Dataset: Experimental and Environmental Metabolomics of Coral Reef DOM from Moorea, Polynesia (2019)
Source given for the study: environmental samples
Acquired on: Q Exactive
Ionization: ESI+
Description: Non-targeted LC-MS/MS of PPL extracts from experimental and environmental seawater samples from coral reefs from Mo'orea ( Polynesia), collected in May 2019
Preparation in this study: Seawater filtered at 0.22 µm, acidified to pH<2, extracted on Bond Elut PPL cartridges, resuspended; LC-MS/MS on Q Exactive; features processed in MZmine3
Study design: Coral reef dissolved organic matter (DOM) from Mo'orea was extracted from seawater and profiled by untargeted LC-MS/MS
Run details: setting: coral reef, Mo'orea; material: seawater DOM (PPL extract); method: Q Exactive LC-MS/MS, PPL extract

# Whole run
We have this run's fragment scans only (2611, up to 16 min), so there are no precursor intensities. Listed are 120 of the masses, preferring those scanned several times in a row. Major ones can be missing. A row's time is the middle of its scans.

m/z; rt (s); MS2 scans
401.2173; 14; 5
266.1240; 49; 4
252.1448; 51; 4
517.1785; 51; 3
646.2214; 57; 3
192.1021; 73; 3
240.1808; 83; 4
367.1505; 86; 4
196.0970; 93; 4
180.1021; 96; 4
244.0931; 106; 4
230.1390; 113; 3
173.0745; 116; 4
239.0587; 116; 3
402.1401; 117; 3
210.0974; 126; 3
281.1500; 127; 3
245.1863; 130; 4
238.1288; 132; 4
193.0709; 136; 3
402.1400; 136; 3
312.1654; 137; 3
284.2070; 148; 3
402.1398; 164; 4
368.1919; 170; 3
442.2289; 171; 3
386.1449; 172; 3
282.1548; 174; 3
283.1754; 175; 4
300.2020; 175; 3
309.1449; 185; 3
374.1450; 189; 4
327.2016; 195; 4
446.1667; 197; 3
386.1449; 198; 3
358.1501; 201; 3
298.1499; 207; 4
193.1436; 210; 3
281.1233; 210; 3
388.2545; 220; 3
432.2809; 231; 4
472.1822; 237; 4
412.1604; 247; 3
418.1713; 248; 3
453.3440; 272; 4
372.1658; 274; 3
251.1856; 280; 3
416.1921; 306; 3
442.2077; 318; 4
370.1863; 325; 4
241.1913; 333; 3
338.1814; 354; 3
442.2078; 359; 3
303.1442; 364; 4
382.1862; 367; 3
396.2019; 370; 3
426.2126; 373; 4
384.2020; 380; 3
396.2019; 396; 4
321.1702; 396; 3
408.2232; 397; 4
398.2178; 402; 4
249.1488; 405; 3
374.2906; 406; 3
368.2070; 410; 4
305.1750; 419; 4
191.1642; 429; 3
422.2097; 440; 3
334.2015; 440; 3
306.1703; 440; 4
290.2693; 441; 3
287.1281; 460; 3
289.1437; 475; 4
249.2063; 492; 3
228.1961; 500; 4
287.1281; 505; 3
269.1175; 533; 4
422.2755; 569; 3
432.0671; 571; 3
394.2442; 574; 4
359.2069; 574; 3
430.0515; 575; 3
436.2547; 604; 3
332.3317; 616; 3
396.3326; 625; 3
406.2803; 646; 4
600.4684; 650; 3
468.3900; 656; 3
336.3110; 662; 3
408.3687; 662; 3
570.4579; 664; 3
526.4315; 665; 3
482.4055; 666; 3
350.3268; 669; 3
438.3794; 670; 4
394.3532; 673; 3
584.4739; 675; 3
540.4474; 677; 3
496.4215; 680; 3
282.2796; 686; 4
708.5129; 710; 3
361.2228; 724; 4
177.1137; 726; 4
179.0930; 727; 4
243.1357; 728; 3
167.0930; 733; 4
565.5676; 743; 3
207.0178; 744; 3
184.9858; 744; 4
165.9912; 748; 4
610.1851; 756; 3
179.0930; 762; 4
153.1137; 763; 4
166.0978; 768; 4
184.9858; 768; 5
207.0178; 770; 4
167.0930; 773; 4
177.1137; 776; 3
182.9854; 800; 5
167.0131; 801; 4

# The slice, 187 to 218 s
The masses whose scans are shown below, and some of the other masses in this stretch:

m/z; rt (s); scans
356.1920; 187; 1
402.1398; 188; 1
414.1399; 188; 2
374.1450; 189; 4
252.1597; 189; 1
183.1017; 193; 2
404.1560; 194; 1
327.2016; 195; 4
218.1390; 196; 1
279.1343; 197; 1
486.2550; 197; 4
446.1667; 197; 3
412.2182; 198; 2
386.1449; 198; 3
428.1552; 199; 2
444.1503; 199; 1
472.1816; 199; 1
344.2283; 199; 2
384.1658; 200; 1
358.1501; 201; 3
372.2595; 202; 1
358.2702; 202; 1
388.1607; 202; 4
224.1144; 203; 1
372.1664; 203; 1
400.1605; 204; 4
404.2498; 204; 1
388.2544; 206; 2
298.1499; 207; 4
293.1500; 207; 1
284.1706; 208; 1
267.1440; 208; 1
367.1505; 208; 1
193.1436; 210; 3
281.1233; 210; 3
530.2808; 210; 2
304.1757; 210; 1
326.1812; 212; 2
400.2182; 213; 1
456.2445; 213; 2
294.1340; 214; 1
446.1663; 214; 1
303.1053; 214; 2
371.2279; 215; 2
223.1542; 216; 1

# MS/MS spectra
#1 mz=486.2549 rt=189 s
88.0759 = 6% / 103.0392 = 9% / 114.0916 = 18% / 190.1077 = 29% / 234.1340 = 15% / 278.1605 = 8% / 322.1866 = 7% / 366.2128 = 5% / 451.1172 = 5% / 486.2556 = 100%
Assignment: Candidate ion formulas, none certain: C20H40NO12+ 0.87. Under C20H40NO12+: fragment formulas: 366.2128 C16H32NO8+, 322.1866 C14H28NO7+, 278.1605 C12H24NO6+, 234.1340 C10H20NO5+, 190.1077 C8H16NO4+, 103.0392 C4H7O3+. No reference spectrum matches.

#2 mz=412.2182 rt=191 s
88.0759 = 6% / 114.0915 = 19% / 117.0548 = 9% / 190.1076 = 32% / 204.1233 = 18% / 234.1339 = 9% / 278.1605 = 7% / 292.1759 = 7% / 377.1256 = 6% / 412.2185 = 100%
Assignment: Likely formula C17H33NO10 ([M+H]+, ion C17H34NO10+). Likely class: Carboxylic acids and derivatives.
Peak formulas, by exact mass:
- 88.0759 = C4H10NO+
- 114.0915 = C6H12NO+
- 117.0548 = C5H9O3+
- 190.1076 = C8H16NO4+
- 204.1233 = C9H18NO4+
- 234.1339 = C10H20NO5+
- 278.1605 = C12H24NO6+
- 292.1759 = C13H26NO6+
- 412.2185 = precursor

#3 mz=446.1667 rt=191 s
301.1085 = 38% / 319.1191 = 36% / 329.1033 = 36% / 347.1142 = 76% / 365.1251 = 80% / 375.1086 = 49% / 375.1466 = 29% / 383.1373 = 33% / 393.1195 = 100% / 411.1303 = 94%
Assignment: Likely formula C19H24O11 ([M+NH4]+, ion C19H28NO11+).
Peak formulas, by exact mass:
- 301.1085 = C17H17O5+
- 319.1191 = C17H19O6+
- 329.1033 = C18H17O6+
- 375.1086 = C19H19O8+
- 393.1195 = C19H21O9+
- 411.1303 = C19H23O10+

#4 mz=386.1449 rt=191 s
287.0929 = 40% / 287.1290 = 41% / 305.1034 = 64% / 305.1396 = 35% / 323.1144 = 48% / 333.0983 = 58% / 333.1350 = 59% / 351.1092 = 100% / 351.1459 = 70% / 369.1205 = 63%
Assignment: Likely formula C17H20O9 ([M+NH4]+, ion C17H24NO9+).

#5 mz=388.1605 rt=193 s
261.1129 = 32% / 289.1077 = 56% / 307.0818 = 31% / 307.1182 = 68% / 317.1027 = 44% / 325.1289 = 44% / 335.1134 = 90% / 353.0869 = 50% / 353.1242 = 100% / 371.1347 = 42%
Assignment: Likely formula C17H22O9 ([M+NH4]+, ion C17H26NO9+). Likely class: Prenol lipids.
Peak formulas, by exact mass:
- 261.1129 = C15H17O4+
- 289.1077 = C16H17O5+
- 307.0818 = C15H15O7+
- 307.1182 = C16H19O6+
- 317.1027 = C17H17O6+
- 325.1289 = C16H21O7+
- 335.1134 = C17H19O7+
- 353.1242 = C17H21O8+
- 371.1347 = C17H23O9+

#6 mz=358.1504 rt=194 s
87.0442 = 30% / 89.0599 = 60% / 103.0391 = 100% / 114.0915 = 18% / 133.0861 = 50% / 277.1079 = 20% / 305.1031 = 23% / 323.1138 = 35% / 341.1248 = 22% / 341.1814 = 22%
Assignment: The ion is C16H24NO8+.
Peak formulas, by exact mass:
- 87.0442 = C4H7O2+
- 89.0599 = C4H9O2+
- 103.0391 = C4H7O3+
- 133.0861 = C6H13O3+
- 277.1079 = C15H17O5+
- 305.1031 = C16H17O6+
- 323.1138 = C16H19O7+

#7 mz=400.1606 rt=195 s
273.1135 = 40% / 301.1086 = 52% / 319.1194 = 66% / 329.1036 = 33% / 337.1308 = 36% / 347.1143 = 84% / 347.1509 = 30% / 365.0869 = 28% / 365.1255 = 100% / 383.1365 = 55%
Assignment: Likely formula C18H22O9 ([M+NH4]+, ion C18H26NO9+).

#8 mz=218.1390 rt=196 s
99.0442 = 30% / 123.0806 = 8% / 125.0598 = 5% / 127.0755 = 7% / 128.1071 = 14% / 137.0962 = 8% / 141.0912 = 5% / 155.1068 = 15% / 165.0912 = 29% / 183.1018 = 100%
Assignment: The ion is C10H20NO4+.
Peak formulas, by exact mass:
- 99.0442 = C5H7O2+
- 123.0806 = C8H11O+
- 125.0598 = C7H9O2+
- 127.0755 = C7H11O2+
- 137.0962 = C9H13O+
- 141.0912 = C8H13O2+
- 155.1068 = C9H15O2+
- 165.0912 = C10H13O2+
- 183.1018 = C10H15O3+

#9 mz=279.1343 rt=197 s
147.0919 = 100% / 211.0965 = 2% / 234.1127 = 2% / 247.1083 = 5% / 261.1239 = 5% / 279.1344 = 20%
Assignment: Likely alpha-ribazole, Cc1cc2ncn(C3OC(CO)C(O)C3O)c2cc1C (C14H18N2O4, [M+H]+). Likely class: Nucleoside and nucleotide analogues.
Candidates for C14H18N2O4 [M+H]+, with the chance of each:
- alpha-ribazole, Cc1cc2ncn(C3OC(CO)C(O)C3O)c2cc1C 81%
- not listed 19%
Peak formulas, by exact mass:
- 147.0919 = C9H11N2+ from *n1cnc2cc(C)c(C)cc21
- 247.1083 = C13H15N2O3+
- 261.1239 = C14H17N2O3+
- 279.1344 = precursor

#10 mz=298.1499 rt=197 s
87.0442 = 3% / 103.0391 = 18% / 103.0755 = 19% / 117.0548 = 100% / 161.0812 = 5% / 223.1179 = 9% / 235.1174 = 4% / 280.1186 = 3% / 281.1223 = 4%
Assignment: [M+NH4]+ of C11H20O8; best candidate, uncertain: COC(=O)COCCOCCOCCOCC(=O)O. Likely class: Carboxylic acids and derivatives.
Candidates for C11H20O8 [M+NH4]+, with the chance of each:
- COC(=O)COCCOCCOCCOCC(=O)O 57%
- not listed 43%
Peak formulas, by exact mass:
- 103.0391 = C4H7O3+
- 103.0755 = C5H11O2+
- 117.0548 = C5H9O3+
- 161.0812 = C7H13O4+
- 223.1179 = C9H19O6+

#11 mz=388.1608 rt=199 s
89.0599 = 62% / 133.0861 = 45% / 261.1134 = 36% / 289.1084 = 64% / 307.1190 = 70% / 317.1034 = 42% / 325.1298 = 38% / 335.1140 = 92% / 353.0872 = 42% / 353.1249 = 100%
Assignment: Likely formula C17H22O9 ([M+NH4]+, ion C17H26NO9+).
Peak formulas, by exact mass:
- 89.0599 = C4H9O2+
- 133.0861 = C6H13O3+
- 261.1134 = C15H17O4+
- 289.1084 = C16H17O5+
- 307.1190 = C16H19O6+
- 317.1034 = C17H17O6+
- 335.1140 = C17H19O7+

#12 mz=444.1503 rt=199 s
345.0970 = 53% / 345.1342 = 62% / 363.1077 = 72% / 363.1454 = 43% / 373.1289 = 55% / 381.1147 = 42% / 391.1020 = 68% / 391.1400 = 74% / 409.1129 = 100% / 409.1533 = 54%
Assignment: Likely formula C19H22O11 ([M+NH4]+, ion C19H26NO11+).
Peak formulas, by exact mass:
- 345.0970 = C18H17O7+
- 363.1077 = C18H19O8+
- 391.1020 = C19H19O9+
- 409.1129 = C19H21O10+

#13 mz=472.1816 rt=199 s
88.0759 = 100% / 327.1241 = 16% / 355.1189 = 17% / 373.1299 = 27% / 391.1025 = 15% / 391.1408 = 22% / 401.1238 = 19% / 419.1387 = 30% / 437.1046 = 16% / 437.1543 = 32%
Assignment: The ion is C21H30NO11+.
Peak formulas, by exact mass:
- 327.1241 = C19H19O5+
- 355.1189 = C20H19O6+
- 373.1299 = C20H21O7+
- 391.1025 = C19H19O9+
- 401.1238 = C21H21O8+

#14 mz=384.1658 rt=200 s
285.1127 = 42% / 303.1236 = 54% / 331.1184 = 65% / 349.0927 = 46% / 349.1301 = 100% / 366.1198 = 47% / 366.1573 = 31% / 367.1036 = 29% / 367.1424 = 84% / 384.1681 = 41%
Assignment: Likely formula C18H22O8 ([M+NH4]+, ion C18H26NO8+).

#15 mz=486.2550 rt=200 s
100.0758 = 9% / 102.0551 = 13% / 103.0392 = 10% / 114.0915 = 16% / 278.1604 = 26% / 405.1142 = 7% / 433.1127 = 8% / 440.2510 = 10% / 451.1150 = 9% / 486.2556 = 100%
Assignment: Candidate ion formulas, none certain: C20H40NO12+ 0.72. Under C20H40NO12+: fragment formulas: 440.2510 C19H38NO10+, 278.1604 C12H24NO6+, 114.0915 C6H12NO+, 103.0392 C4H7O3+, 102.0551 C4H8NO2+, 100.0758 C5H10NO+. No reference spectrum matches.

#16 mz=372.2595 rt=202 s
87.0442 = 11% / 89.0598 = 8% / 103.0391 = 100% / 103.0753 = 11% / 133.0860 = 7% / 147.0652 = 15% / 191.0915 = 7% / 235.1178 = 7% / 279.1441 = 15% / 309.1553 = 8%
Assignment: Likely formula C16H34O8 ([M+NH4]+, ion C16H38NO8+).
Candidates for C16H34O8 [M+NH4]+, with the chance of each:
- CCOCCOCCOCCOCCOCCOCCOCCO 13%
- not listed 87%
Peak formulas, by exact mass:
- 87.0442 = C4H7O2+
- 89.0598 = C4H9O2+
- 103.0391 = C4H7O3+
- 103.0753 = C5H11O2+
- 133.0860 = C6H13O3+
- 147.0652 = C6H11O4+
- 191.0915 = C8H15O5+

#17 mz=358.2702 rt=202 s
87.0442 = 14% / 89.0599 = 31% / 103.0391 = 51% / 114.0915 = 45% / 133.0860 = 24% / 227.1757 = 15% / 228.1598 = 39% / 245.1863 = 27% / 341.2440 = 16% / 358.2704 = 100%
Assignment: [M+H]+ of C18H35N3O4; best candidate, uncertain: 6-[6-(6-aminohexanoylamino)hexanoylamino]hexanoic acid, NCCCCCC(=O)NCCCCCC(=O)NCCCCCC(=O)O.
Candidates for C18H35N3O4 [M+H]+, with the chance of each:
- 6-[6-(6-aminohexanoylamino)hexanoylamino]hexanoic acid, NCCCCCC(=O)NCCCCCC(=O)NCCCCCC(=O)O 68%
- not listed 32%
Peak formulas, by exact mass:
- 87.0442 = C4H7O2+
- 103.0391 = C4H7O3+
- 114.0915 = C6H12NO+
- 227.1757 = C12H23N2O2+
- 228.1598 = C12H22NO3+
- 245.1863 = C12H25N2O3+
- 341.2440 = C18H33N2O4+
- 358.2704 = precursor

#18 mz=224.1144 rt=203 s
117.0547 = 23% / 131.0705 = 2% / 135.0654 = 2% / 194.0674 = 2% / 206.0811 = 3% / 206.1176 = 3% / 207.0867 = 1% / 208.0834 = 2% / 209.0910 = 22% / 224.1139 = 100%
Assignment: Likely formula C9H13N5O2 ([M+H]+, ion C9H14N5O2+).

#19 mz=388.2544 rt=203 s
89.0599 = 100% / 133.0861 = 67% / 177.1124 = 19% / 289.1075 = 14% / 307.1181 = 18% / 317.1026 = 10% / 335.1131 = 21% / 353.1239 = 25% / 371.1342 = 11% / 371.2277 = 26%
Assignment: [M+NH4]+ of C16H34O9; best candidate, uncertain: Octaethylene glycol, OCCOCCOCCOCCOCCOCCOCCOCCO. Likely class: Organooxygen compounds.
Candidates for C16H34O9 [M+NH4]+, with the chance of each:
- Octaethylene glycol, OCCOCCOCCOCCOCCOCCOCCOCCO 60%
- not listed 40%
Peak formulas, by exact mass:
- 89.0599 = C4H9O2+
- 133.0861 = C6H13O3+
- 177.1124 = C8H17O4+
- 371.2277 = C16H35O9+

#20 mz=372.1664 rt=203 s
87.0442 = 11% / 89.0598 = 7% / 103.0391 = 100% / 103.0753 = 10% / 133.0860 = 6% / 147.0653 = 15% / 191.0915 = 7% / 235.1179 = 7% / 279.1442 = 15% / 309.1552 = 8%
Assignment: Likely formula C17H22O8 ([M+NH4]+, ion C17H26NO8+). A better scan would help confirm this.
Peak formulas, by exact mass:
- 87.0442 = C4H7O2+
- 89.0598 = C4H9O2+
- 103.0391 = C4H7O3+
- 103.0753 = C5H11O2+
- 133.0860 = C6H13O3+
- 147.0653 = C6H11O4+
- 191.0915 = C8H15O5+
- 235.1179 = C10H19O6+
- 279.1442 = C12H23O7+

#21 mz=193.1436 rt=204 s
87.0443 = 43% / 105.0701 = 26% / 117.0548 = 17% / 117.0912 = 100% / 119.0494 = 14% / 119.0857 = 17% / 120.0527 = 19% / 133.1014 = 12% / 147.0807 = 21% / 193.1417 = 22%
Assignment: Likely formula C9H20O4 ([M+H]+, ion C9H21O4+).
Peak formulas, by exact mass:
- 87.0443 = C4H7O2+
- 105.0701 = C8H9+
- 117.0912 = C6H13O2+
- 193.1417 = precursor

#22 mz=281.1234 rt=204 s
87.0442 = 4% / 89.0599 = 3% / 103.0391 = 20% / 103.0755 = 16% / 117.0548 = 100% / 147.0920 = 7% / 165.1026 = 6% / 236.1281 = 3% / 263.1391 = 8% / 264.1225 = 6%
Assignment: Comes out with scan 10, and together they fit one molecule, C11H20O8, as [M+NH4]+ there and [M+H]+ here. [M+H]+ of C11H20O8; a weak lead is COC(=O)COCCOCCOCCOCC(=O)O or something close to it.
Candidates for C11H20O8 [M+H]+, with the chance of each:
- COC(=O)COCCOCCOCCOCC(=O)O 27%
- not listed 73%
Peak formulas, by exact mass:
- 103.0391 = C4H7O3+
- 103.0755 = C5H11O2+
- 117.0548 = C5H9O3+

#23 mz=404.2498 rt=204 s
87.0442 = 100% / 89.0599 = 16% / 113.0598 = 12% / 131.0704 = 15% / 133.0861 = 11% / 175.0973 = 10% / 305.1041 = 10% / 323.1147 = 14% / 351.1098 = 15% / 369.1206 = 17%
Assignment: Best ion formula, uncertain: C16H38NO10+. Another ion of the same compound would help confirm this.
Peak formulas, by exact mass:
- 87.0442 = C4H7O2+
- 89.0599 = C4H9O2+
- 113.0598 = C6H9O2+
- 131.0704 = C6H11O3+
- 133.0861 = C6H13O3+
- 175.0973 = C8H15O4+

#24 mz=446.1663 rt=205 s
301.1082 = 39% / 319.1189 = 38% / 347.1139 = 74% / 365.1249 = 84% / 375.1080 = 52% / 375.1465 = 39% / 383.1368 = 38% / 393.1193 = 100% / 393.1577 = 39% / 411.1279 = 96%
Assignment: Likely formula C19H24O11 ([M+NH4]+, ion C19H28NO11+).
Peak formulas, by exact mass:
- 301.1082 = C17H17O5+
- 319.1189 = C17H19O6+
- 347.1139 = C18H19O7+
- 375.1080 = C19H19O8+
- 393.1193 = C19H21O9+
- 411.1279 = C19H23O10+

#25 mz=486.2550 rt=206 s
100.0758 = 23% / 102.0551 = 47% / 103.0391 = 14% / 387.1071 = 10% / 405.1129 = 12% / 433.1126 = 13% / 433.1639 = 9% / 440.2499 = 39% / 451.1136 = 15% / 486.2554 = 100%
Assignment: Best ion formula, uncertain: C20H40NO12+. Another ion of the same compound would help confirm this.

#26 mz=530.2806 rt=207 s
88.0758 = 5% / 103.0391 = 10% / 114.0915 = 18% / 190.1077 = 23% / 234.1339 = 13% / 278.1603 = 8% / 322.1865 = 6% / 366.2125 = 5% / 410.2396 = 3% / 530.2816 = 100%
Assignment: Likely formula C22H43NO13 ([M+H]+, ion C22H44NO13+). Likely class: Carboxylic acids and derivatives.
Peak formulas, by exact mass:
- 88.0758 = C4H10NO+
- 103.0391 = C4H7O3+
- 114.0915 = C6H12NO+
- 190.1077 = C8H16NO4+
- 234.1339 = C10H20NO5+
- 278.1603 = C12H24NO6+
- 322.1865 = C14H28NO7+
- 366.2125 = C16H32NO8+
- 410.2396 = C18H36NO9+
- 530.2816 = precursor

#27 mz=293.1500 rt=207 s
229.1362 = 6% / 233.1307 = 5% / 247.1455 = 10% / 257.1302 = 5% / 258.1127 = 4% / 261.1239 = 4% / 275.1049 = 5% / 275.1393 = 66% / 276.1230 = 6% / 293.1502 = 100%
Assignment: The ion is C15H21N2O4+.
Peak formulas, by exact mass:
- 258.1127 = C15H16NO3+
- 261.1239 = C14H17N2O3+
- 275.1393 = C15H19N2O3+
- 276.1230 = C15H18NO4+
- 293.1502 = precursor

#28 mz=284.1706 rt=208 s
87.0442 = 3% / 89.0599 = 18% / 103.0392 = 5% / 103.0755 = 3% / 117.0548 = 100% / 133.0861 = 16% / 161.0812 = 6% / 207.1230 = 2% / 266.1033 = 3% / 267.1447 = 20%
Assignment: [M+NH4]+ of C11H22O7; best candidate, uncertain: COC(=O)COCCOCCOCCOCCO. Likely class: Carboxylic acids and derivatives.
Candidates for C11H22O7 [M+NH4]+, with the chance of each:
- COC(=O)COCCOCCOCCOCCO 69%
- not listed 31%
Peak formulas, by exact mass:
- 89.0599 = C4H9O2+
- 103.0392 = C4H7O3+
- 117.0548 = C5H9O3+
- 133.0861 = C6H13O3+
- 267.1447 = C11H23O7+

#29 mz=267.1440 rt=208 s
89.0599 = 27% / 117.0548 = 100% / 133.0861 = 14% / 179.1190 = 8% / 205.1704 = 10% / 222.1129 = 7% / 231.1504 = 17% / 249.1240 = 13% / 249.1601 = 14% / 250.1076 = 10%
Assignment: Elutes with scan 28, and together they fit one molecule, C11H22O7, as [M+NH4]+ there and [M+H]+ here. The ion is then C11H23O7+.
Peak formulas, by exact mass:
- 89.0599 = C4H9O2+
- 117.0548 = C5H9O3+
- 133.0861 = C6H13O3+

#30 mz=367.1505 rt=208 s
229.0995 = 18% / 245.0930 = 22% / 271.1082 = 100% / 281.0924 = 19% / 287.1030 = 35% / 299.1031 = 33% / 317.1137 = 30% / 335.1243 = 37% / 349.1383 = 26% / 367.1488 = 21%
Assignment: Likely formula C17H22N2O7 ([M+H]+, ion C17H23N2O7+).
Peak formulas, by exact mass:
- 245.0930 = C13H13N2O3+
- 271.1082 = C15H15N2O3+
- 281.0924 = C16H13N2O3+
- 287.1030 = C15H15N2O4+
- 299.1031 = C16H15N2O4+
- 317.1137 = C16H17N2O5+
- 335.1243 = C16H19N2O6+
- 367.1488 = precursor

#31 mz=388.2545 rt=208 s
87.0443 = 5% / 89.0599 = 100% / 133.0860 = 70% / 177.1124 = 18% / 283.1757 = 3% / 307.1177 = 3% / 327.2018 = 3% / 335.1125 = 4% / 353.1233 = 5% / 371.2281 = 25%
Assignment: Likely Octaethylene glycol, OCCOCCOCCOCCOCCOCCOCCOCCO (C16H34O9, [M+NH4]+). Likely class: Organooxygen compounds.
Candidates for C16H34O9 [M+NH4]+, with the chance of each:
- Octaethylene glycol, OCCOCCOCCOCCOCCOCCOCCOCCO 89%
- not listed 11%
Peak formulas, by exact mass:
- 87.0443 = C4H7O2+
- 89.0599 = C4H9O2+ from *CCOCCO
- 133.0860 = C6H13O3+ from *CCOCCOCCO
- 177.1124 = C8H17O4+ from *CCOCCOCCOCCO
- 371.2281 = C16H35O9+

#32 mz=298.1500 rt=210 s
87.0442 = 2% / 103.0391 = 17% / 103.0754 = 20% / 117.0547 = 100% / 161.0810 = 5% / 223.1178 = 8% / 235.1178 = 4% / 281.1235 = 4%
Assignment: [M+NH4]+ of C11H20O8; best candidate, uncertain: COC(=O)COCCOCCOCCOCC(=O)O. Likely class: Carboxylic acids and derivatives.
Candidates for C11H20O8 [M+NH4]+, with the chance of each:
- COC(=O)COCCOCCOCCOCC(=O)O 57%
- not listed 43%
Peak formulas, by exact mass:
- 103.0391 = C4H7O3+
- 103.0754 = C5H11O2+
- 117.0547 = C5H9O3+
- 161.0810 = C7H13O4+
- 223.1178 = C9H19O6+
- 235.1178 = C10H19O6+
- 281.1235 = C11H21O8+

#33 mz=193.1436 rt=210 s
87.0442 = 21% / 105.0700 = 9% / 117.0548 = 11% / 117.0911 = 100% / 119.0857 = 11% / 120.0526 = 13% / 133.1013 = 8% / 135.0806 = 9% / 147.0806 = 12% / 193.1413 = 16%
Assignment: Likely formula C9H20O4 ([M+H]+, ion C9H21O4+).
Peak formulas, by exact mass:
- 87.0442 = C4H7O2+
- 105.0700 = C8H9+
- 117.0911 = C6H13O2+

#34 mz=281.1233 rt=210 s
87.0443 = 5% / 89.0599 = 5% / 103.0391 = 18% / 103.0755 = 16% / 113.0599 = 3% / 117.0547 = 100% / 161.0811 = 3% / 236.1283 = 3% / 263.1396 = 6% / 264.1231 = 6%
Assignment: This mass peaks at the same time as that of scan 10, and together they fit one molecule, C11H20O8, as [M+NH4]+ there and [M+H]+ here. That would make the ion C11H21O8+.
Candidates for C11H20O8 [M+H]+, with the chance of each:
- COC(=O)COCCOCCOCCOCC(=O)O 51%
- not listed 49%
Peak formulas, by exact mass:
- 87.0443 = C4H7O2+
- 89.0599 = C4H9O2+
- 103.0391 = C4H7O3+
- 103.0755 = C5H11O2+
- 117.0547 = C5H9O3+

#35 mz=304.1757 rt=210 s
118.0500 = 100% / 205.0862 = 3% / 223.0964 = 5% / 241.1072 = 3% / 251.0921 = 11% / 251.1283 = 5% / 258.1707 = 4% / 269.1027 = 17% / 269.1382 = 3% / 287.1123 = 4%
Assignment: Best ion formula, uncertain: C14H26NO6+.
Candidates for C14H25NO6 [M+H]+, with the chance of each:
- CC(C)(C)OC(=O)CN(CC(=O)O)CC(=O)OC(C)(C)C 11%
- not listed 89%
Peak formulas, by exact mass:
- 118.0500 = C4H8NO3+
- 223.0964 = C12H15O4+
- 251.1283 = C14H19O4+
- 258.1707 = C13H24NO4+

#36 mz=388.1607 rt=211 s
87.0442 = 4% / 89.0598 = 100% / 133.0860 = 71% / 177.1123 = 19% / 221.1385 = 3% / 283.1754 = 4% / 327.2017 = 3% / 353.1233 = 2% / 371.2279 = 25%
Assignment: Likely formula C17H22O9 ([M+NH4]+, ion C17H26NO9+).
Peak formulas, by exact mass:
- 87.0442 = C4H7O2+
- 89.0598 = C4H9O2+
- 133.0860 = C6H13O3+
- 177.1123 = C8H17O4+

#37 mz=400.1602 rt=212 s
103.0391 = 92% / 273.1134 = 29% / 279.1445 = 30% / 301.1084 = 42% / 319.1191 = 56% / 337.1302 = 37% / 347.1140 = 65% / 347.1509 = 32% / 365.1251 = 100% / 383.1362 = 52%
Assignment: Likely formula C18H22O9 ([M+NH4]+, ion C18H26NO9+).
Peak formulas, by exact mass:
- 103.0391 = C4H7O3+
- 273.1134 = C16H17O4+
- 279.1445 = C12H23O7+
- 301.1084 = C17H17O5+
- 319.1191 = C17H19O6+
- 347.1140 = C18H19O7+

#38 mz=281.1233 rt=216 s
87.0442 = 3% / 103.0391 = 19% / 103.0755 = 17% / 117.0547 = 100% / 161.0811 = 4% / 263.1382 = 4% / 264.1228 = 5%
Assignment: This mass peaks at the same time as that of scan 10, and together they fit one molecule, C11H20O8, as [M+NH4]+ there and [M+H]+ here. [M+H]+ of C11H20O8; best candidate, uncertain: COC(=O)COCCOCCOCCOCC(=O)O. Likely class: Carboxylic acids and derivatives.
Candidates for C11H20O8 [M+H]+, with the chance of each:
- COC(=O)COCCOCCOCCOCC(=O)O 51%
- not listed 49%
Peak formulas, by exact mass:
- 103.0391 = C4H7O3+
- 103.0755 = C5H11O2+
- 117.0547 = C5H9O3+

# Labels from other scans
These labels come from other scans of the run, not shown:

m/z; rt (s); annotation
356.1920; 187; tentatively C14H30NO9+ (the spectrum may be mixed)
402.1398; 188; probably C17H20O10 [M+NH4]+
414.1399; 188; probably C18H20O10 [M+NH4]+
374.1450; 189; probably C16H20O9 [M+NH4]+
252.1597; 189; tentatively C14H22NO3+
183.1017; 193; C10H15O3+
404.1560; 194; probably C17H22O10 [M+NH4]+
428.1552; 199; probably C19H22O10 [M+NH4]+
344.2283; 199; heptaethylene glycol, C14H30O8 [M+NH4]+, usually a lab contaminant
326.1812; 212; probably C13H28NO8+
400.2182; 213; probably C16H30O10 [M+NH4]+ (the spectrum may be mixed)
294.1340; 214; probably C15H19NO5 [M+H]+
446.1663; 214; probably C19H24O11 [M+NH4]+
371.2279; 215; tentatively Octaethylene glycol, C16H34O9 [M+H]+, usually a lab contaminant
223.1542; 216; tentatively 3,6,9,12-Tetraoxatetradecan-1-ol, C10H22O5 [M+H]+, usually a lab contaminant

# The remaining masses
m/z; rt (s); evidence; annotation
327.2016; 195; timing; probably [M+H]+ of the molecule that gives 344.2283 (heptaethylene glycol), usually a lab contaminant
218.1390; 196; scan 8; C10H20NO4+
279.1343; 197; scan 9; likely alpha-ribazole, C14H18N2O4 [M+H]+
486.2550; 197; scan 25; tentatively C20H40NO12+
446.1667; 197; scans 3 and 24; probably C19H24O11 [M+NH4]+
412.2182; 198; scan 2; probably C17H33NO10 [M+H]+, in a PEG-type series, so probably a contaminant
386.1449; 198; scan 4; probably C17H20O9 [M+NH4]+
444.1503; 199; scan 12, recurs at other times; probably C19H22O11 [M+NH4]+ (perhaps background, or a peak's tail)
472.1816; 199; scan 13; C21H30NO11+
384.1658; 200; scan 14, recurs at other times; probably C18H22O8 [M+NH4]+ (perhaps background, or a peak's tail)
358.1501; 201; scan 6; C16H24NO8+
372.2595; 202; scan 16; probably C16H34O8 [M+NH4]+
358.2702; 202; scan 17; tentatively 6-[6-(6-aminohexanoylamino)hexanoylamino]hexanoic acid, C18H35N3O4 [M+H]+, usually a lab contaminant
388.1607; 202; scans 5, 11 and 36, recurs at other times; probably C17H22O9 [M+NH4]+ (perhaps background, or a peak's tail)
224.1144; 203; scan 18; probably C9H13N5O2 [M+H]+
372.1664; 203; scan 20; probably C17H22O8 [M+NH4]+
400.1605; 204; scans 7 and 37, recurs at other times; probably C18H22O9 [M+NH4]+ (perhaps background, or a peak's tail)
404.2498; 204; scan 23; tentatively C16H38NO10+
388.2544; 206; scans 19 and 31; likely Octaethylene glycol, C16H34O9 [M+NH4]+, usually a lab contaminant
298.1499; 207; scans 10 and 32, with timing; probably [M+NH4]+ of the molecule that gives 281.1233 (tentatively COC(=O)COCCOCCOCCOCC(=O)O or an isomer), usually a lab contaminant
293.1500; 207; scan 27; C15H21N2O4+
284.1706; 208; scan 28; tentatively COC(=O)COCCOCCOCCOCCO, C11H22O7 [M+NH4]+, usually a lab contaminant
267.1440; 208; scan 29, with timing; probably [M+H]+ of the molecule that gives 284.1706 (tentatively COC(=O)COCCOCCOCCOCCO), usually a lab contaminant
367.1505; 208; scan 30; probably C17H22N2O7 [M+H]+
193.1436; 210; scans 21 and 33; probably C9H20O4 [M+H]+
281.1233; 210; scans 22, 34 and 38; tentatively COC(=O)COCCOCCOCCOCC(=O)O or an isomer, C11H20O8 [M+H]+, usually a lab contaminant
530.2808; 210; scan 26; probably C22H43NO13 [M+H]+
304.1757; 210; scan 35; tentatively C14H26NO6+
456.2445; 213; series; likely a PEG-type polymer or detergent, one of a series 44.026 Da apart in neutral mass
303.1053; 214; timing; probably [M+Na]+ of the molecule that gives 281.1233 (tentatively COC(=O)COCCOCCOCCOCC(=O)O or an isomer), usually a lab contaminant

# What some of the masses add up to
- At 199 s, 2 masses probably come from one molecule, heptaethylene glycol (C14H30O8), usually a lab contaminant: 344.2283 [M+NH4]+ and 327.2016 [M+H]+.
- At 208 s, 2 masses probably come from one molecule, tentatively COC(=O)COCCOCCOCCOCCO (C11H22O7), usually a lab contaminant: 284.1706 [M+NH4]+ and 267.1440 [M+H]+.
- At 210 s, 3 masses probably come from one molecule, tentatively COC(=O)COCCOCCOCCOCC(=O)O or an isomer (C11H20O8), usually a lab contaminant: 281.1233 [M+H]+, 303.1053 [M+Na]+ and 298.1499 [M+NH4]+.